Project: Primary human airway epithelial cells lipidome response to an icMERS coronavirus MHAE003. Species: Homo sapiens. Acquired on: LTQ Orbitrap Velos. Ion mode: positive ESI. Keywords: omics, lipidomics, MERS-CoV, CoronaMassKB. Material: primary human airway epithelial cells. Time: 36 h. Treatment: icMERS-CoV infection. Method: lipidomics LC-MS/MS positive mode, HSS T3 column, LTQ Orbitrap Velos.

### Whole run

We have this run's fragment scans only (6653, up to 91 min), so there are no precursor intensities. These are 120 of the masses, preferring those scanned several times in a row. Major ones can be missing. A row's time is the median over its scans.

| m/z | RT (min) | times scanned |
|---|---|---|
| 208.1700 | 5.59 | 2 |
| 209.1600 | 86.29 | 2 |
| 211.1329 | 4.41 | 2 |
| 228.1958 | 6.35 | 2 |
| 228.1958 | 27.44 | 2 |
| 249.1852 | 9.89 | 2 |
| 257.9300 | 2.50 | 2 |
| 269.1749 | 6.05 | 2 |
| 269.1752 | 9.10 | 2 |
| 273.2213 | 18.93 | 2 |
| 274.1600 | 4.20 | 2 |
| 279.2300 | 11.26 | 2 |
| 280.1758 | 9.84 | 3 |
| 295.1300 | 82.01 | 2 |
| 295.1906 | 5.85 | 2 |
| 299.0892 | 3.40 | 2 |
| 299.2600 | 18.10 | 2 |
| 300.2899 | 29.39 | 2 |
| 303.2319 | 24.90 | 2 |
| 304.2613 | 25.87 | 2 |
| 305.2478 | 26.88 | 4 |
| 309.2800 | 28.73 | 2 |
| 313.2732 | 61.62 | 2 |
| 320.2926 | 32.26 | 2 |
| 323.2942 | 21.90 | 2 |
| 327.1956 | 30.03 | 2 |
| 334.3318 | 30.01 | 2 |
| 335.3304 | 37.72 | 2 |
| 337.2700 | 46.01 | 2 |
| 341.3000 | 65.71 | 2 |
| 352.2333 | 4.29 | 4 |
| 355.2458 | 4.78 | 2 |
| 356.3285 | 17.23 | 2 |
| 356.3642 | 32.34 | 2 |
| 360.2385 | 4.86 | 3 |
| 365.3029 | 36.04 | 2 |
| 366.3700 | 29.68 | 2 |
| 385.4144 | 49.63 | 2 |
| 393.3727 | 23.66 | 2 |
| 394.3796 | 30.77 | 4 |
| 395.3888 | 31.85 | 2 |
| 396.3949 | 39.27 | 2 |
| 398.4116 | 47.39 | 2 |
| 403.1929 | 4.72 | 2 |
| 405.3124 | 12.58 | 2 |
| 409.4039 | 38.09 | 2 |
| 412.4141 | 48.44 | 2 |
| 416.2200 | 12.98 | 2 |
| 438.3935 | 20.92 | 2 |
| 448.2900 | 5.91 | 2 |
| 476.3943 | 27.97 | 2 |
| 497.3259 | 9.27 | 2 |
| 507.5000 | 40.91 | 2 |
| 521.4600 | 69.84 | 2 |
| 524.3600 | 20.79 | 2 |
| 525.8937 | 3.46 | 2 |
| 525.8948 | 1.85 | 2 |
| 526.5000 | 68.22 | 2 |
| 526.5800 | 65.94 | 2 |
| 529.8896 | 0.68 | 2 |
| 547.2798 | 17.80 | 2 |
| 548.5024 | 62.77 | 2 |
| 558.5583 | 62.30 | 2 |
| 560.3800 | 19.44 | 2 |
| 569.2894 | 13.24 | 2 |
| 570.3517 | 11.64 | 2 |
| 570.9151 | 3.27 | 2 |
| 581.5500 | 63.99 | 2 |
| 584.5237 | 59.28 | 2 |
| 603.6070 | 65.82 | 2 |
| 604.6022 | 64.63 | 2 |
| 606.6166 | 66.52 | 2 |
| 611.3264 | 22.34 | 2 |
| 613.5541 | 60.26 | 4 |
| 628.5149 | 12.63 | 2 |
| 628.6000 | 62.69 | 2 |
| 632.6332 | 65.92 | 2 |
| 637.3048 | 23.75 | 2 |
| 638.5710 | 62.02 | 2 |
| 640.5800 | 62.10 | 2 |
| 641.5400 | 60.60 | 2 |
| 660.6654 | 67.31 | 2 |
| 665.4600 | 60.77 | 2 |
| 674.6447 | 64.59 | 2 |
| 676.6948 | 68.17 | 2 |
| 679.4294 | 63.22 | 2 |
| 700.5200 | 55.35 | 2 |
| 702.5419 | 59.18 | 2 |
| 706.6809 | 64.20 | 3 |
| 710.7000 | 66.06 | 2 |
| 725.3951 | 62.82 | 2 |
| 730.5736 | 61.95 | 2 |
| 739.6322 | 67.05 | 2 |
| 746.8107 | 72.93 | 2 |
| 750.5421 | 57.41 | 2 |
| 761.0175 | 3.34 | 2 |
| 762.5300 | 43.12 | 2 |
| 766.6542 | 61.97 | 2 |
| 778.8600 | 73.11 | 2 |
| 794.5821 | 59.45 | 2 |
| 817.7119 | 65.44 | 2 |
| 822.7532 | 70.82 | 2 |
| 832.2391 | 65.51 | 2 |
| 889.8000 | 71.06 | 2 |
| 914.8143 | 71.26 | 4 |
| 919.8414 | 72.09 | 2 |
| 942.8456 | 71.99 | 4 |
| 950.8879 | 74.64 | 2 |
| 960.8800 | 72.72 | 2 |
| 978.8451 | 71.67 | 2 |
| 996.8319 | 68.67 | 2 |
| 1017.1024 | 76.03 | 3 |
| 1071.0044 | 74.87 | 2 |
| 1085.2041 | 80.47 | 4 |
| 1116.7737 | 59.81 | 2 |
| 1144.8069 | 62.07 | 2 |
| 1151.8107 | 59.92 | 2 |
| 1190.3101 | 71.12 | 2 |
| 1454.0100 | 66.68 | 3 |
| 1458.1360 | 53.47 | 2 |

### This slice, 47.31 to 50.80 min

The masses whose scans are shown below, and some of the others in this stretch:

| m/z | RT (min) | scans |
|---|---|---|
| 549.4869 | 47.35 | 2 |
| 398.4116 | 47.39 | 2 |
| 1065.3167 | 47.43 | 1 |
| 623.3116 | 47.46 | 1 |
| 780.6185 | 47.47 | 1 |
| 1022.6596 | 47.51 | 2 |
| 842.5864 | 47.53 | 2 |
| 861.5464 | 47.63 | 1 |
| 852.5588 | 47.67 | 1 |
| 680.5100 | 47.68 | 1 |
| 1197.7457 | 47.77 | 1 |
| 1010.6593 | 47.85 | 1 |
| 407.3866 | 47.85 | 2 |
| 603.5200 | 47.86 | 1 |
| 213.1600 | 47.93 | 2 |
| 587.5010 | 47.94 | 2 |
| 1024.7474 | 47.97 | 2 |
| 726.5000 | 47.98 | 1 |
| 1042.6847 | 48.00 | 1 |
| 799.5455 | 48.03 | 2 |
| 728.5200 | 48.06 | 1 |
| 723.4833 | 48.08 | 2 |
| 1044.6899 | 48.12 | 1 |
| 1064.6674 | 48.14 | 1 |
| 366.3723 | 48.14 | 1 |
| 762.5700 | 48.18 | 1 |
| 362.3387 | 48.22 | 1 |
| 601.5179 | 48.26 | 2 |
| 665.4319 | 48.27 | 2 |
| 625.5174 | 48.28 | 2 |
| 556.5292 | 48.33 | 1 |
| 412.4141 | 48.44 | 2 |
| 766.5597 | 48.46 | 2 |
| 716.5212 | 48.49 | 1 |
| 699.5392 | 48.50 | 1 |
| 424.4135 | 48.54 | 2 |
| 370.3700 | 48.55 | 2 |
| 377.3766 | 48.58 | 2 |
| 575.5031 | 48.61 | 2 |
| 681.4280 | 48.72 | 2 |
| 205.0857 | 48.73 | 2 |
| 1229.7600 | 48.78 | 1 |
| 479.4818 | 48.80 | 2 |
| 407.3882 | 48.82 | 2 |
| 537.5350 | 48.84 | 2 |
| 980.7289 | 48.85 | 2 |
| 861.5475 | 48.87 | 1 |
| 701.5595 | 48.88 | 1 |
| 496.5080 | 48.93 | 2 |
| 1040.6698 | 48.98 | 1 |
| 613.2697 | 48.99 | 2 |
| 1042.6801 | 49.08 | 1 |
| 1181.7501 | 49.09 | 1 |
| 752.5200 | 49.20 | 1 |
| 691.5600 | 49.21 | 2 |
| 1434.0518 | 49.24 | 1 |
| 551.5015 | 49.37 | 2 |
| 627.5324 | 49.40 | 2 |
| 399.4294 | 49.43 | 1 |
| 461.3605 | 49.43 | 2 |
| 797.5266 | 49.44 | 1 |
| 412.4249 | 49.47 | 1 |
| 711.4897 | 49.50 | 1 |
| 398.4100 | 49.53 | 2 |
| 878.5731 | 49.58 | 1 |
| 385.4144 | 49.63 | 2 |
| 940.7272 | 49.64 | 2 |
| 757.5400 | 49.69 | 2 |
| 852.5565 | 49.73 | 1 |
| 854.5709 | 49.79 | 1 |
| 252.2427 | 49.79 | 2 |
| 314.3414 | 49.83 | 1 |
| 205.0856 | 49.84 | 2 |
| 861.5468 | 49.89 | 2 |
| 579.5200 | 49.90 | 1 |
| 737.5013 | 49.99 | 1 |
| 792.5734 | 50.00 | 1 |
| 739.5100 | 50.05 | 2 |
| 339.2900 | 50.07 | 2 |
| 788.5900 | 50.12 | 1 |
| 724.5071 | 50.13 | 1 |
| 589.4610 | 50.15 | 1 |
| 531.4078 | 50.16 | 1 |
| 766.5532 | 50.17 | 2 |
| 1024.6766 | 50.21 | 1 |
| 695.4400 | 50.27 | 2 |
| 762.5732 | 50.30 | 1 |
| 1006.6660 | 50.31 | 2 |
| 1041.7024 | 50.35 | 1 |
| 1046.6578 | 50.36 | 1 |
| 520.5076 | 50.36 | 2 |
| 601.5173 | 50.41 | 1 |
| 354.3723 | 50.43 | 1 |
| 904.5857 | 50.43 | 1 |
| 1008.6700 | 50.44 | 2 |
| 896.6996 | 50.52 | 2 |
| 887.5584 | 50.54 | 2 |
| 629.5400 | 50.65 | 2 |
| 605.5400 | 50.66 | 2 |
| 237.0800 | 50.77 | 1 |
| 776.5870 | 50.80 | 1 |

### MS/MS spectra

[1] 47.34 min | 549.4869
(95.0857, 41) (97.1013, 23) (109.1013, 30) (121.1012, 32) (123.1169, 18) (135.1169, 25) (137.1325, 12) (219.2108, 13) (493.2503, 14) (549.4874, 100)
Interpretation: Ion C35H65O4+, likely [M+H-H2O]+ of C35H66O5; structure open. Estimated probability 0.90.
Fragment ions: 95.0857 C7H11+ | 97.1013 C7H13+ | 109.1013 C8H13+ | 121.1012 C9H13+ | 123.1169 C9H15+ | 135.1169 C10H15+ | 137.1325 C10H17+ | 219.2108 C16H27+ | 549.4874 C35H65O4+ (precursor)

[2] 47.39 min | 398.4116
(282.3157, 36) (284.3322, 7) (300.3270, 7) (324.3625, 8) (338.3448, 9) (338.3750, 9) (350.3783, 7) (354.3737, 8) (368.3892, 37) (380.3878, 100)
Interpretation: Formula: undetermined. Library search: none.

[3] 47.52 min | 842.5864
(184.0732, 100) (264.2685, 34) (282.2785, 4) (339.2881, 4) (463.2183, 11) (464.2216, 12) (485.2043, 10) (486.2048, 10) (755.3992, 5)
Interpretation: Tentative composition C46H85NO10P+. This scan alone may not settle the call. Estimated probability 0.70.
Fragment ions: 184.0732 C5H15NO4P+ | 264.2685 C18H34N+ | 282.2785 C18H36NO+ | 339.2881 C21H39O3+

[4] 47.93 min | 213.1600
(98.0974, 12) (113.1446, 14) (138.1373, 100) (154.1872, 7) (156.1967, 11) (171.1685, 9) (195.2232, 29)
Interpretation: Ion formula C11H21N2O2+; adduct and structure open. This scan alone may not settle the call.

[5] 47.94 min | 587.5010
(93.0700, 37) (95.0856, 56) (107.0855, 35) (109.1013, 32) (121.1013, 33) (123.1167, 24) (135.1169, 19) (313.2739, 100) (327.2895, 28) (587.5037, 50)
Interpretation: Tentative composition C38H67O4+.
Fragment ions: 93.0700 C7H9+ | 95.0856 C7H11+ | 107.0855 C8H11+ | 109.1013 C8H13+ | 121.1013 C9H13+ | 123.1167 C9H15+ | 135.1169 C10H15+ | 313.2739 C19H37O3+ | 327.2895 C20H39O3+ | 587.5037 C38H67O4+ (precursor)

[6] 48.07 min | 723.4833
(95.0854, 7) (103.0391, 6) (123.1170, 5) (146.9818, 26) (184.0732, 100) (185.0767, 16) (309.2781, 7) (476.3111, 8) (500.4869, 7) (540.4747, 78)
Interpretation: Low-mass fragments fit 123.1170 C9H15+, 103.0391 C4H7O3+, 95.0854 C7H11+. Formula: undetermined. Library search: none.

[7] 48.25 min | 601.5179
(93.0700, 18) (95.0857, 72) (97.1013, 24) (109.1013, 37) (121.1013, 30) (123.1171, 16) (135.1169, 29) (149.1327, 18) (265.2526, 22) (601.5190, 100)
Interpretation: Ion C39H69O4+, likely [M+H-H2O]+ of C39H70O5; structure open. Estimated probability 0.83.
Fragment ions: 93.0700 C7H9+ | 95.0857 C7H11+ | 97.1013 C7H13+ | 109.1013 C8H13+ | 121.1013 C9H13+ | 123.1171 C9H15+ | 135.1169 C10H15+ | 149.1327 C11H17+ | 265.2526 C18H33O+ | 601.5190 C39H69O4+ (precursor)

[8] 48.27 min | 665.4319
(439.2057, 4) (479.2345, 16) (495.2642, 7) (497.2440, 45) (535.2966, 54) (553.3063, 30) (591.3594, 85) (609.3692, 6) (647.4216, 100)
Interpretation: Losses from the precursor: H2O to 647.4216. Ranked ion formulas (unconfirmed): C41H62O5P+ 0.19; C43H57N2O4+ 0.11; C31H61N4O11+ 0.11. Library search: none.

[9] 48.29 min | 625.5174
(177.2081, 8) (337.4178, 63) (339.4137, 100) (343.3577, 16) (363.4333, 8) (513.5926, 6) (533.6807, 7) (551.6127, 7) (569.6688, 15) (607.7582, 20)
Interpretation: Ion formula C41H69O4+; adduct and structure open. This scan alone may not settle the call. Some main peaks are unassigned, so the spectrum may be mixed.

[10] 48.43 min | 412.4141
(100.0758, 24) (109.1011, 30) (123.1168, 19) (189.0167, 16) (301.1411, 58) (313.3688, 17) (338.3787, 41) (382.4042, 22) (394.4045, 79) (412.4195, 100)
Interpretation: Losses from the precursor: H2O to 394.4045, CH2O to 382.4042. Low-mass fragments fit 123.1168 C9H15+, 109.1011 C8H13+. Formula: undetermined. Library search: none.

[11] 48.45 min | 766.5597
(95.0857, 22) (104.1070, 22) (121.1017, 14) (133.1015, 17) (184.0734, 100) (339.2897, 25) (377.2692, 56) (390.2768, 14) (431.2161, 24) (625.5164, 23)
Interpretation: Tentative composition C40H81NO10P+. This scan alone may not settle the call. Estimated probability 0.73.
Fragment ions: 95.0857 C7H11+ | 121.1017 C9H13+ | 133.1015 C10H13+ | 184.0734 C5H15NO4P+ | 339.2897 C21H39O3+ | 377.2692 C23H37O4+ | 625.5164 C34H74O7P+ (C6H7NO3 lost)

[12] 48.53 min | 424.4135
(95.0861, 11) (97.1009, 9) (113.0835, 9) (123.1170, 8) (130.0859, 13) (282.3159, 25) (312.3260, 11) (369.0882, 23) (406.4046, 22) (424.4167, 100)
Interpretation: Tentative composition C27H54NO2+. Estimated probability 0.79.
Fragment ions: 95.0861 C7H11+ | 97.1009 C7H13+ | 123.1170 C9H15+ | 130.0859 C6H12NO2+ | 282.3159 C19H40N+ (C8H14O2 lost) | 312.3260 C20H42NO+ (C7H12O lost) | 406.4046 C27H52NO+ (H2O lost) | 424.4167 C27H54NO2+ (precursor)

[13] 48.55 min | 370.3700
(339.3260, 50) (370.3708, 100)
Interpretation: Ranked ion formulas (unconfirmed): C23H48NO2+ 0.26. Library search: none.

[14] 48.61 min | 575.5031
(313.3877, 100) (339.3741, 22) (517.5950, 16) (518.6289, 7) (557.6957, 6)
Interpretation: Ion formula C37H67O4+; adduct and structure open. This scan alone may not settle the call. Some main peaks are unassigned, so the spectrum may be mixed.

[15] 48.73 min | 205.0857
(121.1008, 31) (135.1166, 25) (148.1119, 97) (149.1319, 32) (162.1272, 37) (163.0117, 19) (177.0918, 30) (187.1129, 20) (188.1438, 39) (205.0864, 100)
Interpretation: Ion formula C12H13O3+; adduct and structure open. This scan alone may not settle the call.

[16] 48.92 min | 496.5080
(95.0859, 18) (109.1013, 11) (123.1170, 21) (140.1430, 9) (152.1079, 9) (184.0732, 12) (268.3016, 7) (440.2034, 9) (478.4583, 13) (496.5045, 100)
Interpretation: Low-mass fragments fit 152.1079 C9H14NO+, 140.1430 C9H18N+, 123.1170 C9H15+, 109.1013 C8H13+, 95.0859 C7H11+. Formula: undetermined. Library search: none.

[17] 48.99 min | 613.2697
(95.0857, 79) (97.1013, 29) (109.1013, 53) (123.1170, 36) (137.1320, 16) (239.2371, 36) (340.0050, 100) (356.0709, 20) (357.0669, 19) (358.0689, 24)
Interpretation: Low-mass fragments fit 123.1170 C9H15+, 109.1013 C8H13+, 97.1013 C7H13+, 95.0857 C7H11+. Formula: undetermined. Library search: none.

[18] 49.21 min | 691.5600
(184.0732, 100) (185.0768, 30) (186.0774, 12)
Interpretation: Tentative composition C38H78N2O6P+. What was isolated is the M+2 isotope of that ion. Estimated probability 0.67.

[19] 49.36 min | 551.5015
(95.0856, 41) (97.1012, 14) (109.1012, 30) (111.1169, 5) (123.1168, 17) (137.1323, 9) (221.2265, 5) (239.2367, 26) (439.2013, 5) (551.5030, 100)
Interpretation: Ion formula C35H67O4+; adduct and structure open. Estimated probability 1.00. Class: Glycerolipids.
Fragment ions: 95.0856 C7H11+ | 97.1012 C7H13+ | 109.1012 C8H13+ | 111.1169 C8H15+ | 123.1168 C9H15+ | 137.1323 C10H17+ | 221.2265 C16H29+ | 239.2367 C16H31O+ | 551.5030 C35H67O4+ (precursor)

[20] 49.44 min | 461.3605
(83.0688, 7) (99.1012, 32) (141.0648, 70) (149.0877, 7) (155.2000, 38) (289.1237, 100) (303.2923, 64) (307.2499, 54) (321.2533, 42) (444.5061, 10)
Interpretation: Ion formula C29H49O4+; adduct and structure open. This scan alone may not settle the call. Some main peaks are unassigned, so the spectrum may be mixed.

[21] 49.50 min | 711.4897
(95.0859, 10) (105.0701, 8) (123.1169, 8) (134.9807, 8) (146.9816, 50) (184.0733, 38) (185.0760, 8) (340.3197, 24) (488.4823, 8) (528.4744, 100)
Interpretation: Low-mass fragments fit 123.1169 C9H15+, 105.0701 C8H9+, 95.0859 C7H11+. Formula: undetermined. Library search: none.

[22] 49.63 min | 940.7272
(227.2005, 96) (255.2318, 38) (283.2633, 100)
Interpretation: Tentatively CCCCCCCCCCCCCCCC(=O)OCCOCCOCCOCCOCCOCCOCCOCCOCCOCCOCCOC(=O)CCCCCCCCCCC or a related isomer (C50H98O14, [M+NH4]+). Estimated probability 0.63. Class: Glycerolipids.
Fragment ions: 227.2005 C14H27O2+ | 255.2318 C16H31O2+ | 283.2633 C18H35O2+

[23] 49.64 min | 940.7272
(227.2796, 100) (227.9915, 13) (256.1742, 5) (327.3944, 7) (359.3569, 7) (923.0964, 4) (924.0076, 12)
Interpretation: Ion formula C50H102NO14+; adduct and structure open. This scan alone may not settle the call. Some main peaks are unassigned, so the spectrum may be mixed.

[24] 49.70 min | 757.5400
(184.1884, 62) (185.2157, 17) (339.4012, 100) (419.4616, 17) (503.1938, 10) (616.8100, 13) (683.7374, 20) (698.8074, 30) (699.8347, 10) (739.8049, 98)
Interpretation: Tentative composition C42H78O9P+. This scan alone may not settle the call. Some main peaks are unassigned, so the spectrum may be mixed.

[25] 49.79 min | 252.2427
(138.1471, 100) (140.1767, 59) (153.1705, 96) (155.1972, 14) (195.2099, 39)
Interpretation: Ion formula C15H30N3+; adduct and structure open. This scan alone may not settle the call. Some main peaks are unassigned, so the spectrum may be mixed.

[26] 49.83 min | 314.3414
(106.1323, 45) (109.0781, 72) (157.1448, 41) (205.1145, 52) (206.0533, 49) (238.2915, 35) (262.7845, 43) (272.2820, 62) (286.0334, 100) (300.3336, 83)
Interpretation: Tentative composition C20H44NO+. Some main peaks are unassigned, so the spectrum may be mixed.

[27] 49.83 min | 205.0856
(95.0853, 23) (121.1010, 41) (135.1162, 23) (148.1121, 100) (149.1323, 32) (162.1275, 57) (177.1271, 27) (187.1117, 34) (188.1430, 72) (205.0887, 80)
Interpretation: Tentative composition C12H13O3+. The call may need more than this one scan.

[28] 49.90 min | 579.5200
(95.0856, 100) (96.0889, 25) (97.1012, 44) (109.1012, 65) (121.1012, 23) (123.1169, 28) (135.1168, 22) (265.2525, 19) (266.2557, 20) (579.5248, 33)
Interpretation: Low-mass fragments fit 135.1168 C10H15+, 123.1169 C9H15+, 121.1012 C9H13+, 109.1012 C8H13+, 97.1012 C7H13+, 95.0856 C7H11+. Formula: undetermined. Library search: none.

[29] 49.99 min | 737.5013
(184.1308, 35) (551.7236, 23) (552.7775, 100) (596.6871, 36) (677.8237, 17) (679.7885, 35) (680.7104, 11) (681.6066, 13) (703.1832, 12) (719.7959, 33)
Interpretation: Tentative composition C37H74N2O10P+. This scan alone may not settle the call. Some main peaks are unassigned, so the spectrum may be mixed.

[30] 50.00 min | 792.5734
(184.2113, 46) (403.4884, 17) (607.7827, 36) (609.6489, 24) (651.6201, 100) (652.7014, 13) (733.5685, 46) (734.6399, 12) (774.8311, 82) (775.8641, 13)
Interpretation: A weak lead: PS 36:0, C42H82NO10P, [M+H]+. Some main peaks are unassigned, so the spectrum may be mixed.

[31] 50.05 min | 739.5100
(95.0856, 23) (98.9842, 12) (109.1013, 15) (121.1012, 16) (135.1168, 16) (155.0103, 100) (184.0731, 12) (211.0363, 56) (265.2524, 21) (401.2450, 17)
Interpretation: Low-mass fragments fit 135.1168 C10H15+, 121.1012 C9H13+, 109.1013 C8H13+, 95.0856 C7H11+. Ranked ion formulas (unconfirmed): C38H76O11P+ 0.17. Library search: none.

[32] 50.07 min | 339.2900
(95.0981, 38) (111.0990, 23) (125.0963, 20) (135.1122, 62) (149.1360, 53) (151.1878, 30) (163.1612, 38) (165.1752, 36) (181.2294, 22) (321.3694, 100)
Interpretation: Ion formula C21H39O3+; adduct and structure open. This scan alone may not settle the call.

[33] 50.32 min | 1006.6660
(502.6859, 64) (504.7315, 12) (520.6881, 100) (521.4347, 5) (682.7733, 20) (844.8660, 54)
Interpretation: Ion formula C52H96NO17+; adduct and structure open. This scan alone may not settle the call. Some main peaks are unassigned, so the spectrum may be mixed.

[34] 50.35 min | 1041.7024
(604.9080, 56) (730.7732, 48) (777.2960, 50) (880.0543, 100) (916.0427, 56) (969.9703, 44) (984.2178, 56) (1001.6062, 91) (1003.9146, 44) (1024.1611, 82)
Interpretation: Tentative composition C52H101N2O18+. This ion alone may not settle the call. Some main peaks are unassigned, so the spectrum may be mixed.

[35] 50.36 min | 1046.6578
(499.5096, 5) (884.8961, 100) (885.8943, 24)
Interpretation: Tentative composition C52H97NNaO18+. This scan alone may not settle the call.

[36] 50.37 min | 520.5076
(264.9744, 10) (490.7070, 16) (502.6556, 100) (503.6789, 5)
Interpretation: Tentative composition C34H66NO2+. Some main peaks are unassigned, so the spectrum may be mixed.

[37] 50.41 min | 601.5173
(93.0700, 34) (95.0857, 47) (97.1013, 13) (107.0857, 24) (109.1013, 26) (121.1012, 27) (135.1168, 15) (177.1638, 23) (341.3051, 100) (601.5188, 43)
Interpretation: Tentative composition C39H69O4+.
Fragment ions: 93.0700 C7H9+ | 95.0857 C7H11+ | 97.1013 C7H13+ | 107.0857 C8H11+ | 109.1013 C8H13+ | 121.1012 C9H13+ | 135.1168 C10H15+ | 177.1638 C13H21+ | 341.3051 C21H41O3+ | 601.5188 C39H69O4+ (precursor)

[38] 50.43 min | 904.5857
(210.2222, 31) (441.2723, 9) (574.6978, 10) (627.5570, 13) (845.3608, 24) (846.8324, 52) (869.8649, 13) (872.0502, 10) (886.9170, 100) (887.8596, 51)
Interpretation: Tentative composition C47H87NO13P+. This ion alone may not settle the call. Some main peaks are unassigned, so the spectrum may be mixed.

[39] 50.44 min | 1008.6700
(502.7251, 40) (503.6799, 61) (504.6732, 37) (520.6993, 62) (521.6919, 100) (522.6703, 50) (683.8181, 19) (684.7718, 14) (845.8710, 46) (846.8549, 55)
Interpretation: Tentative composition C52H96NO17+. What was isolated is the M+2 isotope of that ion.

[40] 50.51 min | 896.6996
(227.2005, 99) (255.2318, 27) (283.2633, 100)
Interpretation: Tentatively CCCCCCCCCCCCCCCC(=O)OCCOCCOCCOCCOCCOCCOCCOCCOCCOCCOC(=O)CCCCCCCCCCC or a related isomer (C48H94O13, [M+NH4]+). Estimated probability 0.59. Class: Glycerolipids.
Fragment ions: 227.2005 C14H27O2+ | 255.2318 C16H31O2+ | 283.2633 C18H35O2+

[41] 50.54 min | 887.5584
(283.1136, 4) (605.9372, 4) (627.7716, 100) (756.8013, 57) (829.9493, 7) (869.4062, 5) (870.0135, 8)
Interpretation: Tentative composition C47H84O13P+. This scan alone may not settle the call. Some main peaks are unassigned, so the spectrum may be mixed.

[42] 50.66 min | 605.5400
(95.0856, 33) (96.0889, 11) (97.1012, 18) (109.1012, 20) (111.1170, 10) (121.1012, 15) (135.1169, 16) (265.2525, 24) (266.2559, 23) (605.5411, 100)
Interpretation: Low-mass fragments fit 135.1169 C10H15+, 121.1012 C9H13+, 111.1170 C8H15+, 109.1012 C8H13+, 97.1012 C7H13+, 95.0856 C7H11+. Formula: undetermined. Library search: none.

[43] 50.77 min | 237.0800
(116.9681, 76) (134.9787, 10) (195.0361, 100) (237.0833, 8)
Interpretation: Likely inorganic or metal-containing ion. Estimated probability 0.93.

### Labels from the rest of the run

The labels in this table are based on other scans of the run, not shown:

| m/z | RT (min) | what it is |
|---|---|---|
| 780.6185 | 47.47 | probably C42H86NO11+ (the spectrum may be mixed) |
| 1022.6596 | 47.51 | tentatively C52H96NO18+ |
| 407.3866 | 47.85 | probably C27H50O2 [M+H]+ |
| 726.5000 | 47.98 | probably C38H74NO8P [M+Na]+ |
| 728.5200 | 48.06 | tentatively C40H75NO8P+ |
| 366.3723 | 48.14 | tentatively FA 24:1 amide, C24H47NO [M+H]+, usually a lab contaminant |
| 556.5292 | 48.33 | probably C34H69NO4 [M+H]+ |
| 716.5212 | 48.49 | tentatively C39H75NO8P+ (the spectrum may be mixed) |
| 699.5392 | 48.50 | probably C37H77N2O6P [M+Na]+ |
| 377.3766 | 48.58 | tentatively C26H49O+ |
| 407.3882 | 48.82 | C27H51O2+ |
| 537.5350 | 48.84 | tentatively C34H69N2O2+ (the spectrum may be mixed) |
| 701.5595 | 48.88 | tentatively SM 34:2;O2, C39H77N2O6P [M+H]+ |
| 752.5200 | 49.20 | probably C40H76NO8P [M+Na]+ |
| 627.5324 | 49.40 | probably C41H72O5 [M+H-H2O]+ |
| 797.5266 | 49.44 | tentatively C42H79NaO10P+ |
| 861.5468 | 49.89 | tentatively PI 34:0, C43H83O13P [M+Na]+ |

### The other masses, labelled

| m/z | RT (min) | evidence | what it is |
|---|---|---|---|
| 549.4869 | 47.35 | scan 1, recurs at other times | probably C35H66O5 [M+H-H2O]+ (perhaps background, or a peak's tail) |
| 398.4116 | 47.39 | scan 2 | no label |
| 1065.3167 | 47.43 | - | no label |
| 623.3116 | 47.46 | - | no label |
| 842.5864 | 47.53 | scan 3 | tentatively C46H85NO10P+ |
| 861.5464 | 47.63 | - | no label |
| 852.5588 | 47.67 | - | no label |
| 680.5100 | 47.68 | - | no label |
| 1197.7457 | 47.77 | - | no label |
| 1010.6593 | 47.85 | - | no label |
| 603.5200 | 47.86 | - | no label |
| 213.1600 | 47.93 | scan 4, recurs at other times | probably C11H21N2O2+ (perhaps background, or a peak's tail) |
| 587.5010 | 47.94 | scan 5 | tentatively C38H67O4+ |
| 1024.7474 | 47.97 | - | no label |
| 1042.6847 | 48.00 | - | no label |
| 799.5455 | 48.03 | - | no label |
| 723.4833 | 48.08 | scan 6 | no label |
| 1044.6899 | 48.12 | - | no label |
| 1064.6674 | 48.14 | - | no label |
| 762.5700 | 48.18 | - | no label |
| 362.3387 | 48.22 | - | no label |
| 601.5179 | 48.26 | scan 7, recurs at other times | probably C39H70O5 [M+H-H2O]+ (perhaps background, or a peak's tail) |
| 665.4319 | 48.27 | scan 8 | no label |
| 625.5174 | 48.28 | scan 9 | probably C41H69O4+ (the spectrum may be mixed) |
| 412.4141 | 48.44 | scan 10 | no label |
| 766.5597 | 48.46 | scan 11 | tentatively C40H81NO10P+ |
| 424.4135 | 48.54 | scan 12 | tentatively C27H54NO2+ |
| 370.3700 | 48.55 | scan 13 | no label |
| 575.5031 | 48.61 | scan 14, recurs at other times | probably C37H67O4+ (the spectrum may be mixed) (perhaps background, or a peak's tail) |
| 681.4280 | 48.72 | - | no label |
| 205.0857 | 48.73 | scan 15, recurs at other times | probably C12H13O3+ (perhaps background, or a peak's tail) |
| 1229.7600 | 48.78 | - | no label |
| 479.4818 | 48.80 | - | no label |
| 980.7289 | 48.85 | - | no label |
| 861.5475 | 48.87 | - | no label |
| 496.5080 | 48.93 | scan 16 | no label |
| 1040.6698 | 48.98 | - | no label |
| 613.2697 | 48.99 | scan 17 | no label |
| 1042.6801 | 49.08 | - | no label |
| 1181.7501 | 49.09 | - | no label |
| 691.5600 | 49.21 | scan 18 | perhaps an isotope peak of C38H78N2O6P+ |
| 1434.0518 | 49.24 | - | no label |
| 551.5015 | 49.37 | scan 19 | C35H67O4+ |
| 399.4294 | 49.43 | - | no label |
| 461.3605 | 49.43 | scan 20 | probably C29H49O4+ (the spectrum may be mixed) |
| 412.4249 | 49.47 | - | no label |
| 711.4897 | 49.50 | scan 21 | no label |
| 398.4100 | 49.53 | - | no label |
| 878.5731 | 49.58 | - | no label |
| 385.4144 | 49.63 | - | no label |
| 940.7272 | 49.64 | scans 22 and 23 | tentatively CCCCCCCCCCCCCCCC(=O)OCCOCCOCCOCCOCCOCCOCCOCCOCCOCCOCCOC(=O)CCCCCCCCCCC or an isomer, C50H98O14 [M+NH4]+, usually a lab contaminant |
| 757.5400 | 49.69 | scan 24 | tentatively C42H78O9P+ (the spectrum may be mixed) |
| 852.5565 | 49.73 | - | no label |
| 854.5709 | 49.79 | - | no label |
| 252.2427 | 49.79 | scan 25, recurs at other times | probably C15H30N3+ (the spectrum may be mixed) (perhaps background, or a peak's tail) |
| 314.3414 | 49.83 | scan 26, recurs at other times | tentatively C20H44NO+ (the spectrum may be mixed) (perhaps background, or a peak's tail) |
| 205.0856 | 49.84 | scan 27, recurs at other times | tentatively C12H13O3+ (perhaps background, or a peak's tail) |
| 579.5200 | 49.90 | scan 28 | no label |
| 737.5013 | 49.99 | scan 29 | tentatively C37H74N2O10P+ (the spectrum may be mixed) |
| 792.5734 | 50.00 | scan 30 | tentatively PS 36:0, C42H82NO10P [M+H]+ (the spectrum may be mixed) |
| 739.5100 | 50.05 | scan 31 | no label |
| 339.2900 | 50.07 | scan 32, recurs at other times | probably C21H39O3+ (perhaps background, or a peak's tail) |
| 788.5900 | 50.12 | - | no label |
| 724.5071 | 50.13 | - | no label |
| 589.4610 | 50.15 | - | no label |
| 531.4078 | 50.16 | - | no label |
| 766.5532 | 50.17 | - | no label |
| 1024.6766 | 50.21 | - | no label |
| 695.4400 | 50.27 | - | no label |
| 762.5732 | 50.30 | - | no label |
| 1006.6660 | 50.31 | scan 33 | probably C52H96NO17+ (the spectrum may be mixed) |
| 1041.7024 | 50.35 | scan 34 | tentatively C52H101N2O18+ (the spectrum may be mixed) |
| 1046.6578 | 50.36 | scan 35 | tentatively C52H97NNaO18+ |
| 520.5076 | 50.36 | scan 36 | tentatively C34H66NO2+ (the spectrum may be mixed) |
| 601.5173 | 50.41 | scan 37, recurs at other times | tentatively C39H69O4+ (perhaps background, or a peak's tail) |
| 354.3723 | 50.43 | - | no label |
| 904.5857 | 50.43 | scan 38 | tentatively C47H87NO13P+ (the spectrum may be mixed) |
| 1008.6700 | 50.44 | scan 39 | perhaps an isotope peak of C52H96NO17+ |
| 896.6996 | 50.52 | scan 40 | tentatively CCCCCCCCCCCCCCCC(=O)OCCOCCOCCOCCOCCOCCOCCOCCOCCOCCOC(=O)CCCCCCCCCCC or an isomer, C48H94O13 [M+NH4]+, usually a lab contaminant |
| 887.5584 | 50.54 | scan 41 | tentatively C47H84O13P+ (the spectrum may be mixed) |
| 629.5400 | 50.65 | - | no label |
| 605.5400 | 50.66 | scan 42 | no label |
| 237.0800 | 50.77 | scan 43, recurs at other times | probably an inorganic or metal-containing ion (perhaps background, or a peak's tail) |
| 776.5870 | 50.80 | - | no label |